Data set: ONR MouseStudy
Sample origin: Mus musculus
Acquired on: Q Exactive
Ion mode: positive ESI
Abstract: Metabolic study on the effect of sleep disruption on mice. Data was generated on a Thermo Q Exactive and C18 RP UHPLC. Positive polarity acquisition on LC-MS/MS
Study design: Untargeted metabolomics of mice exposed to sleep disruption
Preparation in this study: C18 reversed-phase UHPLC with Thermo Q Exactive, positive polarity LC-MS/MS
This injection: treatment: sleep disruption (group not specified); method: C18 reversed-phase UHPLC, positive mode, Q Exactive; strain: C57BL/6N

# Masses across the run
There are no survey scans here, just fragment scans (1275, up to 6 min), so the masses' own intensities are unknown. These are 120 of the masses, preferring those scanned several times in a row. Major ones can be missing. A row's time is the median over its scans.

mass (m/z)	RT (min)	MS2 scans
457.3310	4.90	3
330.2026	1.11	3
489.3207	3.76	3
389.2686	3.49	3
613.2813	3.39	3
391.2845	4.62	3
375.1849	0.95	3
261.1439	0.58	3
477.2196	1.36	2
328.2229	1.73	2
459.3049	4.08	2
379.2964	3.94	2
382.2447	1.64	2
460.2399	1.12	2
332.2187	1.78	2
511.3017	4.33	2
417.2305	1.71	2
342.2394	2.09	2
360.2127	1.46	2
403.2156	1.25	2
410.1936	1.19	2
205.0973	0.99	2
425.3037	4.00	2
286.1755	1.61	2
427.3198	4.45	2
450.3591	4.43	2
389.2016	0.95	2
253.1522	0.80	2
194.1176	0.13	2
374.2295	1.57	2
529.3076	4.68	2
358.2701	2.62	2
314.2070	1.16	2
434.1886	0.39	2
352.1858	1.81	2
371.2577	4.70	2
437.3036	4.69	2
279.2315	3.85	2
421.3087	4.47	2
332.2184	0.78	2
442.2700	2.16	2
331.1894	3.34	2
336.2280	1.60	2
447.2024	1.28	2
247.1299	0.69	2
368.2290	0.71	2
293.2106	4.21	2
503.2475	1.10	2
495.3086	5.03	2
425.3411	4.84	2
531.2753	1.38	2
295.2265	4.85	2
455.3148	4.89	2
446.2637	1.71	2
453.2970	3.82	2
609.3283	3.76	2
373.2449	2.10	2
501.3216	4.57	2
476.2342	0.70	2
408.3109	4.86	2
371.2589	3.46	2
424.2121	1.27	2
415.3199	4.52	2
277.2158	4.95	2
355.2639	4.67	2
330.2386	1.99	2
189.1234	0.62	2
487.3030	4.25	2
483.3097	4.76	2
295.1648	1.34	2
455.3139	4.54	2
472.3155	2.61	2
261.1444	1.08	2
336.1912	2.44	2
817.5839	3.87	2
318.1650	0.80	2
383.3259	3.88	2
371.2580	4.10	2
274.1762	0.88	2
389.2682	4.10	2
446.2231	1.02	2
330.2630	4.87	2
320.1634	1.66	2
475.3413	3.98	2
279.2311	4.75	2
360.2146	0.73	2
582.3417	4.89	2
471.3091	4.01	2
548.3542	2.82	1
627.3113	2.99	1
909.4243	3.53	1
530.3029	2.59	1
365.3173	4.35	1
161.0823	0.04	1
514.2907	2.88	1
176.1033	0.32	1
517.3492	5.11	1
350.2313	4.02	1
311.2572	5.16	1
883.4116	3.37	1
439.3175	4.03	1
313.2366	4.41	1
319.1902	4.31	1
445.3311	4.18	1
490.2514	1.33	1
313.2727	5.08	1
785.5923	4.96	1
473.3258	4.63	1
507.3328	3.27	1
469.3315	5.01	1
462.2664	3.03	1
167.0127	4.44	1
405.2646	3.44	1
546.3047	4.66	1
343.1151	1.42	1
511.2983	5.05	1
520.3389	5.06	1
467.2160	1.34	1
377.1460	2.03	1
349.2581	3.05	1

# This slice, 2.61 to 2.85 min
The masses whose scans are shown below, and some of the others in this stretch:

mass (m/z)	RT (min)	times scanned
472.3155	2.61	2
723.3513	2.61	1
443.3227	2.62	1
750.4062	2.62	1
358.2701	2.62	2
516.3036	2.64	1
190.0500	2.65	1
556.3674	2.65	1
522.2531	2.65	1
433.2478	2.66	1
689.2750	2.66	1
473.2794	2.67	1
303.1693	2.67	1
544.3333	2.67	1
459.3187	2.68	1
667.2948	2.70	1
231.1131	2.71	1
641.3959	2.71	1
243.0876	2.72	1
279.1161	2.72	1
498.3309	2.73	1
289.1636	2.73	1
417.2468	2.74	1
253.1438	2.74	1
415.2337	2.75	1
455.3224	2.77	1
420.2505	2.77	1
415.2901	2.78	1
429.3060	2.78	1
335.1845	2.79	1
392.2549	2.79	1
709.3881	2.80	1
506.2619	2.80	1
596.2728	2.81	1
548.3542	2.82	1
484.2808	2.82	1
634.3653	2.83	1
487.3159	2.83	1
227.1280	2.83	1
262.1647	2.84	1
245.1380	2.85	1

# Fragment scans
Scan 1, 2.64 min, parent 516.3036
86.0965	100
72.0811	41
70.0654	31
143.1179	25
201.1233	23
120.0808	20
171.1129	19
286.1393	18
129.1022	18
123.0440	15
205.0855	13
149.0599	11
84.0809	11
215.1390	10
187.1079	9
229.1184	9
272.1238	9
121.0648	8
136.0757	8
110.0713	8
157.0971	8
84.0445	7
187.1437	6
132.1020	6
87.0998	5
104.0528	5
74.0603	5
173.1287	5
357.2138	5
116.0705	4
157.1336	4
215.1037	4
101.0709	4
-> C23H42N5O8+; most likely C23H41N5O8 as [M+H]+. No structure assigned. Confidence 0.89.
Assigned peaks: 357.2138 C16H29N4O5+; 286.1393 C12H20N3O5+; 272.1238 C11H18N3O5+; 229.1184 C10H17N2O4+; 215.1390 C10H19N2O3+; 215.1037 C9H15N2O4+; 205.0855 C12H13O3+; 201.1233 C9H17N2O3+; 187.1437 C9H19N2O2+; 187.1079 C8H15N2O3+; 173.1287 C8H17N2O2+; 171.1129 C8H15N2O2+; 157.1336 C8H17N2O+; 157.0971 C7H13N2O2+; 149.0599 C9H9O2+; 143.1179 C7H15N2O+; 136.0757 C8H10NO+; 132.1020 C6H14NO2+; 123.0440 C7H7O2+; 121.0648 C8H9O+; 116.0705 C5H10NO2+; 110.0713 C5H8N3+; 101.0709 C4H9N2O+; 86.0965 C5H12N+; 84.0809 C5H10N+; 84.0445 C4H6NO+; 74.0603 C3H8NO+; 72.0811 C4H10N+; 70.0654 C4H8N+

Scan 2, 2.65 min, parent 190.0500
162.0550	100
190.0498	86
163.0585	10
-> [M+H]+ of C10H7NO3, probably Kynurenic acid, O=C(O)c1cc(=O)c2ccccc2[nH]1. Confidence 0.79. Likely class: Quinolines and derivatives.
Assigned peaks: 190.0498 C10H8NO3+ precursor; 162.0550 C9H8NO2+ (loss of CO)
Structure candidates for C10H7NO3 [M+H]+, most likely first: Kynurenic acid, O=C(O)c1cc(=O)c2ccccc2[nH]1 79%; 8-hydroxy-2-quinolinecarboxylic acid, O=C(O)c1ccc2cccc(O)c2n1 5%; something else 16%

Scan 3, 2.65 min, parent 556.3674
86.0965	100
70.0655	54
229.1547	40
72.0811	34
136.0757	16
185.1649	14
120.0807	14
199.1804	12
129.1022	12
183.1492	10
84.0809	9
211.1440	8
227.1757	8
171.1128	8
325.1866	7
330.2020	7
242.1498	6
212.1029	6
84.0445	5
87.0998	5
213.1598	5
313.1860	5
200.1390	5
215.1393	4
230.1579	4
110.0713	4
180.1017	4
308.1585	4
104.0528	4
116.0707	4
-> C27H50N5O7+; most likely C27H49N5O7 as [M+H]+. No structure assigned. Confidence 0.85.
Assigned peaks: 330.2020 C15H28N3O5+; 325.1866 C15H25N4O4+; 313.1860 C14H25N4O4+; 242.1498 C11H20N3O3+; 229.1547 C11H21N2O3+; 227.1757 C12H23N2O2+; 215.1393 C10H19N2O3+; 213.1598 C11H21N2O2+; 212.1029 C9H14N3O3+; 211.1440 C11H19N2O2+; 200.1390 C9H18N3O2+; 199.1804 C11H23N2O+; 185.1649 C10H21N2O+; 183.1492 C10H19N2O+; 180.1017 C10H14NO2+; 171.1128 C8H15N2O2+; 136.0757 C8H10NO+; 116.0707 C5H10NO2+; 110.0713 C5H8N3+; 86.0965 C5H12N+; 84.0809 C5H10N+; 84.0445 C4H6NO+; 72.0811 C4H10N+; 70.0655 C4H8N+

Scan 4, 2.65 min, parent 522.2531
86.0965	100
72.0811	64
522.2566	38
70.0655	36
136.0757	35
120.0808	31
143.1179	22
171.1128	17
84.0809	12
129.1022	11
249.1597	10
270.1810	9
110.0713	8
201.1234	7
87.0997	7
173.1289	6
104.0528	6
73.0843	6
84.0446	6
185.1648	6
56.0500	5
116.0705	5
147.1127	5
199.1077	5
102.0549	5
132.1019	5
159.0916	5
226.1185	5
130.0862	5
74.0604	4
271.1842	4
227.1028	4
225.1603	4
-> Small ions: 147.1127 C6H15N2O2+, 116.0705 C5H10NO2+, 102.0549 C4H8NO2+, 86.0965 C5H12N+, 84.0809 C5H10N+, 84.0446 C4H6NO+, 72.0811 C4H10N+, 70.0655 C4H8N+, 56.0500 C3H6N+.

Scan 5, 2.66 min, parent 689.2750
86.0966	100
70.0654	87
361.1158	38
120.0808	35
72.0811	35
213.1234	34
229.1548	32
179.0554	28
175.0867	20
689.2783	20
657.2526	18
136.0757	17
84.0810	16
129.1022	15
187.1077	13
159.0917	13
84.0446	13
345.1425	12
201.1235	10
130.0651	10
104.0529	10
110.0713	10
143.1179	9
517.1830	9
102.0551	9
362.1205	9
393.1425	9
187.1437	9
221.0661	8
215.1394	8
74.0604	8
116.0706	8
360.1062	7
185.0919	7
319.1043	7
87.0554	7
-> Candidate ion formulas, none certain: C27H49N2O16S+ 0.53; C22H49N4O18S+ 0.45. If C27H49N2O16S+: assigned product ions: 657.2526 C26H45N2O15S+, 393.1425 C13H29O11S+, 361.1158 C12H25O10S+, 229.1548 C11H21N2O3+, 221.0661 C8H13O7+, 215.1394 C10H19N2O3+, 213.1234 C10H17N2O3+, 201.1235 C9H17N2O3+, 187.1437 C9H19N2O2+, 187.1077 C8H15N2O3+, 185.0919 C8H13N2O3+, 179.0554 C6H11O6+, 175.0867 C10H11N2O+, 159.0917 C10H11N2+, 143.1179 C7H15N2O+, 136.0757 C8H10NO+, 130.0651 C9H8N+, 116.0706 C5H10NO2+, 104.0529 C4H10NS+, 102.0551 C4H8NO2+, 87.0554 C3H7N2O+, 86.0966 C5H12N+, 84.0810 C5H10N+, 84.0446 C4H6NO+, 74.0604 C3H8NO+, 72.0811 C4H10N+, 70.0654 C4H8N+.

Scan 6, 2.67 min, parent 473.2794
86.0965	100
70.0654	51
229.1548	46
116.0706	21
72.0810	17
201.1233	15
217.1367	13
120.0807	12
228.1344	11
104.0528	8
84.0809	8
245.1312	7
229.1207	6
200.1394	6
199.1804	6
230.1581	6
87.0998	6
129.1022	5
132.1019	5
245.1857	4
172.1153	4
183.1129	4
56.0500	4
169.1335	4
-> Candidate ion formulas, none certain: C22H41N4O5S+ 0.08. Small ions: 116.0706 C5H10NO2+, 86.0965 C5H12N+, 84.0809 C5H10N+, 72.0810 C4H10N+, 70.0654 C4H8N+.

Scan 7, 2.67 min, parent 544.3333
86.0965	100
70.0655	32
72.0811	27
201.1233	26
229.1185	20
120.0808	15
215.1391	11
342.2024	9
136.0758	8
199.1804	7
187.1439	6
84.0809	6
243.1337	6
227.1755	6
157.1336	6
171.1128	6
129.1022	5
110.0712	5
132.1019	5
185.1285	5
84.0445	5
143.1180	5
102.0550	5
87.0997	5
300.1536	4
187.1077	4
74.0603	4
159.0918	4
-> Tentative composition C25H46N5O8+. Confidence 0.69.
Assigned peaks: 342.2024 C16H28N3O5+; 243.1337 C11H19N2O4+; 229.1185 C10H17N2O4+; 227.1755 C12H23N2O2+; 215.1391 C10H19N2O3+; 201.1233 C9H17N2O3+; 199.1804 C11H23N2O+; 187.1439 C9H19N2O2+; 187.1077 C8H15N2O3+; 185.1285 C9H17N2O2+; 171.1128 C8H15N2O2+; 159.0918 C10H11N2+; 157.1336 C8H17N2O+; 143.1180 C7H15N2O+; 136.0758 C8H10NO+; 132.1019 C6H14NO2+; 110.0712 C5H8N3+; 102.0550 C4H8NO2+; 86.0965 C5H12N+; 84.0809 C5H10N+; 84.0445 C4H6NO+; 74.0603 C3H8NO+; 72.0811 C4H10N+; 70.0655 C4H8N+

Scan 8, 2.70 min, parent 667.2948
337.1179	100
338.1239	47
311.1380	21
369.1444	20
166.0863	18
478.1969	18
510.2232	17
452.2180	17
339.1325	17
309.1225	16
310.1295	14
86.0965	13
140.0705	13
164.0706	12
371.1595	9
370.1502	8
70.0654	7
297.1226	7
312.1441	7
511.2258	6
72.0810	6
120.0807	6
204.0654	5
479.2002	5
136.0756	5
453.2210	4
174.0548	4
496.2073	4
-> Tentative composition C34H43N4O10+. Confidence 0.72.
Assigned peaks: 510.2232 C27H32N3O7+; 496.2073 C26H30N3O7+; 478.1969 C26H28N3O6+; 452.2180 C25H30N3O5+; 371.1595 C20H23N2O5+; 369.1444 C20H21N2O5+; 339.1325 C19H19N2O4+; 337.1179 C19H17N2O4+; 311.1380 C18H19N2O3+; 310.1295 C15H20NO6+; 309.1225 C18H17N2O3+; 297.1226 C17H17N2O3+; 204.0654 C11H10NO3+; 174.0548 C10H8NO2+; 166.0863 C9H12NO2+; 164.0706 C9H10NO2+; 140.0705 C7H10NO2+; 136.0756 C8H10NO+; 86.0965 C5H12N+; 72.0810 C4H10N+; 70.0654 C4H8N+

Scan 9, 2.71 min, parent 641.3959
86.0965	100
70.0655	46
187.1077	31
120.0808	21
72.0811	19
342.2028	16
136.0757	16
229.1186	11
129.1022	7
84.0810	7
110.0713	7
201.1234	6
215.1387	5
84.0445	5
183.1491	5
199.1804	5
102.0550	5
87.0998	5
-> Small ions: 86.0965 C5H12N+, 84.0810 C5H10N+, 84.0445 C4H6NO+, 72.0811 C4H10N+, 70.0655 C4H8N+.

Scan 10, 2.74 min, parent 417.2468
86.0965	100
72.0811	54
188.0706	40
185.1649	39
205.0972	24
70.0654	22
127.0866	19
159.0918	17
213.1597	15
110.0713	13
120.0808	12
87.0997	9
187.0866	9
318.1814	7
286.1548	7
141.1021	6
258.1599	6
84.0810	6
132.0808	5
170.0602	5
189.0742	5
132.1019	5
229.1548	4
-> [M+H]+ of C22H32N4O4; a weak lead is CC(C)CC(NC(=O)C(N)C(C)C)C(=O)NC(Cc1c[nH]c2ccccc12)C(=O)O or something close to it. Confidence 0.52. Likely class: Polypeptides.
Assigned peaks: 318.1814 C17H24N3O3+ (loss of C5H9NO); 286.1548 C16H20N3O2+; 258.1599 C15H20N3O+; 229.1548 C11H21N2O3+; 213.1597 C11H21N2O2+; 205.0972 C11H13N2O2+; 188.0706 C11H10NO2+; 187.0866 C11H11N2O+; 185.1649 C10H21N2O+; 170.0602 C11H8NO+; 159.0918 C10H11N2+; 141.1021 C7H13N2O+; 132.1019 C6H14NO2+; 132.0808 C9H10N+; 127.0866 C6H11N2O+; 110.0713 C5H8N3+; 86.0965 C5H12N+; 84.0810 C5H10N+; 72.0811 C4H10N+; 70.0654 C4H8N+
Structure candidates for C22H32N4O4 [M+H]+, most likely first: CC(C)CC(NC(=O)C(N)C(C)C)C(=O)NC(Cc1c[nH]c2ccccc12)C(=O)O 14%; CCC(C)C(NC(=O)C(N)C(C)C)C(=O)NC(Cc1c[nH]c2ccccc12)C(=O)O 5%; something else 81%

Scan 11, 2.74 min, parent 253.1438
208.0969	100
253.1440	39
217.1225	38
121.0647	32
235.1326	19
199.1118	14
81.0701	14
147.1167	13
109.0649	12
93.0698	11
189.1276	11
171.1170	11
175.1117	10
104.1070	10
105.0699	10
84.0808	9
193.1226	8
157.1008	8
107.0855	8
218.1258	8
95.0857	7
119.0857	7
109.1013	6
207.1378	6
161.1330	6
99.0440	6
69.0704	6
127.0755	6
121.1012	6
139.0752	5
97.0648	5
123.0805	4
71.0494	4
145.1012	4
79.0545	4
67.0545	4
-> The ion is C14H21O4+. Confidence 0.99.
Assigned peaks: 253.1440 C14H21O4+ precursor; 235.1326 C14H19O3+ (loss of H2O); 217.1225 C14H17O2+ (loss of 2 H2O); 207.1378 C13H19O2+ (loss of CH2O2); 199.1118 C14H15O+ (loss of 3 H2O); 193.1226 C12H17O2+ (loss of C2H4O2); 189.1276 C13H17O+ (loss of CH2O2 + H2O); 175.1117 C12H15O+ (loss of C2H6O3); 171.1170 C13H15+; 161.1330 C12H17+ (loss of C2H4O4); 157.1008 C12H13+; 147.1167 C11H15+; 145.1012 C11H13+; 139.0752 C8H11O2+; 127.0755 C7H11O2+; 123.0805 C8H11O+; 121.1012 C9H13+; 121.0647 C8H9O+; 119.0857 C9H11+; 109.1013 C8H13+; 109.0649 C7H9O+; 107.0855 C8H11+; 105.0699 C8H9+; 99.0440 C5H7O2+; 97.0648 C6H9O+; 95.0857 C7H11+; 93.0698 C7H9+; 81.0701 C6H9+; 79.0545 C6H7+; 71.0494 C4H7O+; 69.0704 C5H9+; 67.0545 C5H7+

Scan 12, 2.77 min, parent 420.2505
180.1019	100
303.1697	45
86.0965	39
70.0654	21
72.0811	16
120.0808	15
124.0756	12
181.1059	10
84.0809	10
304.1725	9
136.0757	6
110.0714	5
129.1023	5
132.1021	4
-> Small ions: 86.0965 C5H12N+, 84.0809 C5H10N+, 72.0811 C4H10N+, 70.0654 C4H8N+.

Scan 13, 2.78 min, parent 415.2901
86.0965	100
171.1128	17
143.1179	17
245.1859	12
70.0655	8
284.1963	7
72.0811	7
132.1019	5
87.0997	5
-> [M+H]+ of C20H38N4O5; a weak lead is CC(C)CC(NC(=O)C(CC(C)C)NC(=O)C(NC(=O)C(C)N)C(C)C)C(=O)O or something close to it. Confidence 0.51. Likely class: Polypeptides.
Assigned peaks: 284.1963 C14H26N3O3+; 245.1859 C12H25N2O3+; 171.1128 C8H15N2O2+; 143.1179 C7H15N2O+; 132.1019 C6H14NO2+; 86.0965 C5H12N+; 72.0811 C4H10N+; 70.0655 C4H8N+

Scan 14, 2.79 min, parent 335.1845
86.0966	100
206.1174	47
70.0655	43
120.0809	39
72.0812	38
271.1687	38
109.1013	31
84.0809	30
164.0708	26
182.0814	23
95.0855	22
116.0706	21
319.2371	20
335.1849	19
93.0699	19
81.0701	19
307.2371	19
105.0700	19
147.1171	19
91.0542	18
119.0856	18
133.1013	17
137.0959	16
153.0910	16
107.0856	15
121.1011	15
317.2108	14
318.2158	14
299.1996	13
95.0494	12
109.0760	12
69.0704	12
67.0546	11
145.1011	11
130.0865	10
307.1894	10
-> Mass differences fit CH2O2 + H2O to 271.1687. Small ions: 147.1171 C11H15+, 145.1011 C11H13+, 133.1013 C10H13+, 130.0865 C6H12NO2+, 121.1011 C9H13+, 119.0856 C9H11+, 116.0706 C5H10NO2+, 109.1013 C8H13+, 109.0760 C6H9N2+, 107.0856 C8H11+, 105.0700 C8H9+, 95.0855 C7H11+, 95.0494 C6H7O+, 93.0699 C7H9+, 91.0542 C7H7+, 86.0966 C5H12N+, 84.0809 C5H10N+, 81.0701 C6H9+, 72.0812 C4H10N+, 70.0655 C4H8N+, 69.0704 C5H9+, 67.0546 C5H7+.

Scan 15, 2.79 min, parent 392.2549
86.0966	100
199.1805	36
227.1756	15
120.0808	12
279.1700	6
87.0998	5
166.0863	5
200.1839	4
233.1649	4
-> C21H34N3O4+; most likely C21H33N3O4 as [M+H]+. No structure assigned. Confidence 0.99. Likely class: Polypeptides.
Assigned peaks: 279.1700 C15H23N2O3+; 233.1649 C14H21N2O+; 227.1756 C12H23N2O2+; 199.1805 C11H23N2O+; 166.0863 C9H12NO2+; 86.0966 C5H12N+
Structure candidates for C21H33N3O4 [M+H]+, most likely first: Leu-Leu-Phe, CC(C)CC(N)C(=O)NC(CC(C)C)C(=O)NC(Cc1ccccc1)C(=O)O 14%; Ile-Leu-Phe, CCC(C)C(N)C(=O)NC(CC(C)C)C(=O)NC(Cc1ccccc1)C(=O)O 5%; Ile-Ile-Phe, CCC(C)C(N)C(=O)NC(C(=O)NC(Cc1ccccc1)C(=O)O)C(C)CC 4%; Leu-Ile-Phe, CCC(C)C(NC(=O)C(N)CC(C)C)C(=O)NC(Cc1ccccc1)C(=O)O 3%; something else 74%

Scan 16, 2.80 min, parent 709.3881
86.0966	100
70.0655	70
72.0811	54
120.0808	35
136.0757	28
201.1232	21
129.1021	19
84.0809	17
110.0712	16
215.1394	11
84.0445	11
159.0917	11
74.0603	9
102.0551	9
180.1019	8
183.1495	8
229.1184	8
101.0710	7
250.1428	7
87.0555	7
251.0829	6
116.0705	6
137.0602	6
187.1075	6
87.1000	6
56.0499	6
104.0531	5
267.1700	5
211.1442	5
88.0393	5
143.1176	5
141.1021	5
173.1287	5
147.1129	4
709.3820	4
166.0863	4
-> Small ions: 159.0917 C10H11N2+, 116.0705 C5H10NO2+, 102.0551 C4H8NO2+, 101.0710 C4H9N2O+, 87.0555 C3H7N2O+, 86.0966 C5H12N+, 84.0809 C5H10N+, 84.0445 C4H6NO+, 74.0603 C3H8NO+, 72.0811 C4H10N+, 70.0655 C4H8N+, 56.0499 C3H6N+.

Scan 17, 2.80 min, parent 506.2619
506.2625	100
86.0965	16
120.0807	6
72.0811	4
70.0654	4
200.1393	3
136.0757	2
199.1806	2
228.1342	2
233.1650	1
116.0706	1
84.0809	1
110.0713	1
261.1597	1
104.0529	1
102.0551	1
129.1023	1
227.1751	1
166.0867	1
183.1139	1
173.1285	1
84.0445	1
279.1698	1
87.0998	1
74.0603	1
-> Small ions: 116.0706 C5H10NO2+, 102.0551 C4H8NO2+, 86.0965 C5H12N+, 84.0809 C5H10N+, 72.0811 C4H10N+, 70.0654 C4H8N+.

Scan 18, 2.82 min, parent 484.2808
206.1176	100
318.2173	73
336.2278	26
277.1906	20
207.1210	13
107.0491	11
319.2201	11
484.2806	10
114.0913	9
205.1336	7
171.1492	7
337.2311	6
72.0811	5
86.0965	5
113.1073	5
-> [M+H]+ of C27H37N3O5; best candidate, uncertain: CC(=O)NCCCCN(CCCNC(=O)CCc1ccc(O)cc1)C(=O)CCc1ccc(O)cc1. Confidence 0.66. Likely class: Phenols.
Assigned peaks: 484.2806 C27H38N3O5+ precursor; 336.2278 C18H30N3O3+; 318.2173 C18H28N3O2+; 277.1906 C16H25N2O2+; 206.1176 C12H16NO2+; 205.1336 C12H17N2O+; 171.1492 C9H19N2O+; 114.0913 C6H12NO+; 113.1073 C6H13N2+; 107.0491 C7H7O+; 86.0965 C5H12N+; 72.0811 C4H10N+
Structure candidates for C27H37N3O5 [M+H]+, most likely first: CC(=O)NCCCCN(CCCNC(=O)CCc1ccc(O)cc1)C(=O)CCc1ccc(O)cc1 66%; something else 34%

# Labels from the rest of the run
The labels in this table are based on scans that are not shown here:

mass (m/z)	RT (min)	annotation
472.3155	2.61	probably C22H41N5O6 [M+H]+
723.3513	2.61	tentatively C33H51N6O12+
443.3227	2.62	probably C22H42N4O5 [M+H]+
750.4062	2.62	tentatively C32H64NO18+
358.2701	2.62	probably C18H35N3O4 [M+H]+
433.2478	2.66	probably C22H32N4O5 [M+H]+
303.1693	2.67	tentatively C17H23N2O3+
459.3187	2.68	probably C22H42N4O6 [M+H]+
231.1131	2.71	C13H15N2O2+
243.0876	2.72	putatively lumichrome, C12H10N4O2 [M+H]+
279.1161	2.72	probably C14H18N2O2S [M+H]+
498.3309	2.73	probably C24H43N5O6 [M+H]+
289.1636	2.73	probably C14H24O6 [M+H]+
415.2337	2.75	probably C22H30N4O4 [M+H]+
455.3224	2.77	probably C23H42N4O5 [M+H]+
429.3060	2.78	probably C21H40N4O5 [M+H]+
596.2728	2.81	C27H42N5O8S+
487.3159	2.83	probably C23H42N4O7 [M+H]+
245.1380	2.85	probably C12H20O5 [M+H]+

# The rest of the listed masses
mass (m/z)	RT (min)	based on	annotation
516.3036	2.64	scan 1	probably C23H41N5O8 [M+H]+
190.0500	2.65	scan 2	likely Kynurenic acid, C10H7NO3 [M+H]+
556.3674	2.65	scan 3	probably C27H49N5O7 [M+H]+
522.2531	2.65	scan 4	no label
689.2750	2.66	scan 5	no label
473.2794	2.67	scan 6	no label
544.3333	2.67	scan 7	tentatively C25H46N5O8+
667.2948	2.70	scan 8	tentatively C34H43N4O10+
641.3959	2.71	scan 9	no label
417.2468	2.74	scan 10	tentatively CC(C)CC(NC(=O)C(N)C(C)C)C(=O)NC(Cc1c[nH]c2ccccc12)C(=O)O or an isomer, C22H32N4O4 [M+H]+
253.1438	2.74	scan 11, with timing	probably [M+H-2H2O]+ of the molecule that gives 289.1636 (C14H24O6)
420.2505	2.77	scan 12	no label
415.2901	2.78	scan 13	tentatively CC(C)CC(NC(=O)C(CC(C)C)NC(=O)C(NC(=O)C(C)N)C(C)C)C(=O)O or an isomer, C20H38N4O5 [M+H]+
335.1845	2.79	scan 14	no label
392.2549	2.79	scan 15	probably C21H33N3O4 [M+H]+
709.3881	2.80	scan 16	no label
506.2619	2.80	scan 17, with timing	probably [M+Na]+ of the molecule that gives 484.2808 (C27H37N3O5)
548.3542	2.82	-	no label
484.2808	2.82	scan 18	tentatively CC(=O)NCCCCN(CCCNC(=O)CCc1ccc(O)cc1)C(=O)CCc1ccc(O)cc1, C27H37N3O5 [M+H]+
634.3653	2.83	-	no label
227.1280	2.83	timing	probably [M+H-H2O]+ of the molecule that gives 245.1380 (C12H20O5)
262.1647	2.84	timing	probably [M+NH4]+ of the molecule that gives 245.1380 (C12H20O5)

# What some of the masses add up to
- At 2.73 min, 2 masses probably come from one molecule, C14H24O6: 289.1636 [M+H]+ and 253.1438 [M+H-2H2O]+.
- At 2.82 min, 2 masses probably come from one molecule, tentatively CC(=O)NCCCCN(CCCNC(=O)CCc1ccc(O)cc1)C(=O)CCc1ccc(O)cc1 (C27H37N3O5): 484.2808 [M+H]+ and 506.2619 [M+Na]+.
- At 2.85 min, 3 masses probably come from one molecule, C12H20O5: 245.1380 [M+H]+, 262.1647 [M+NH4]+ and 227.1280 [M+H-H2O]+.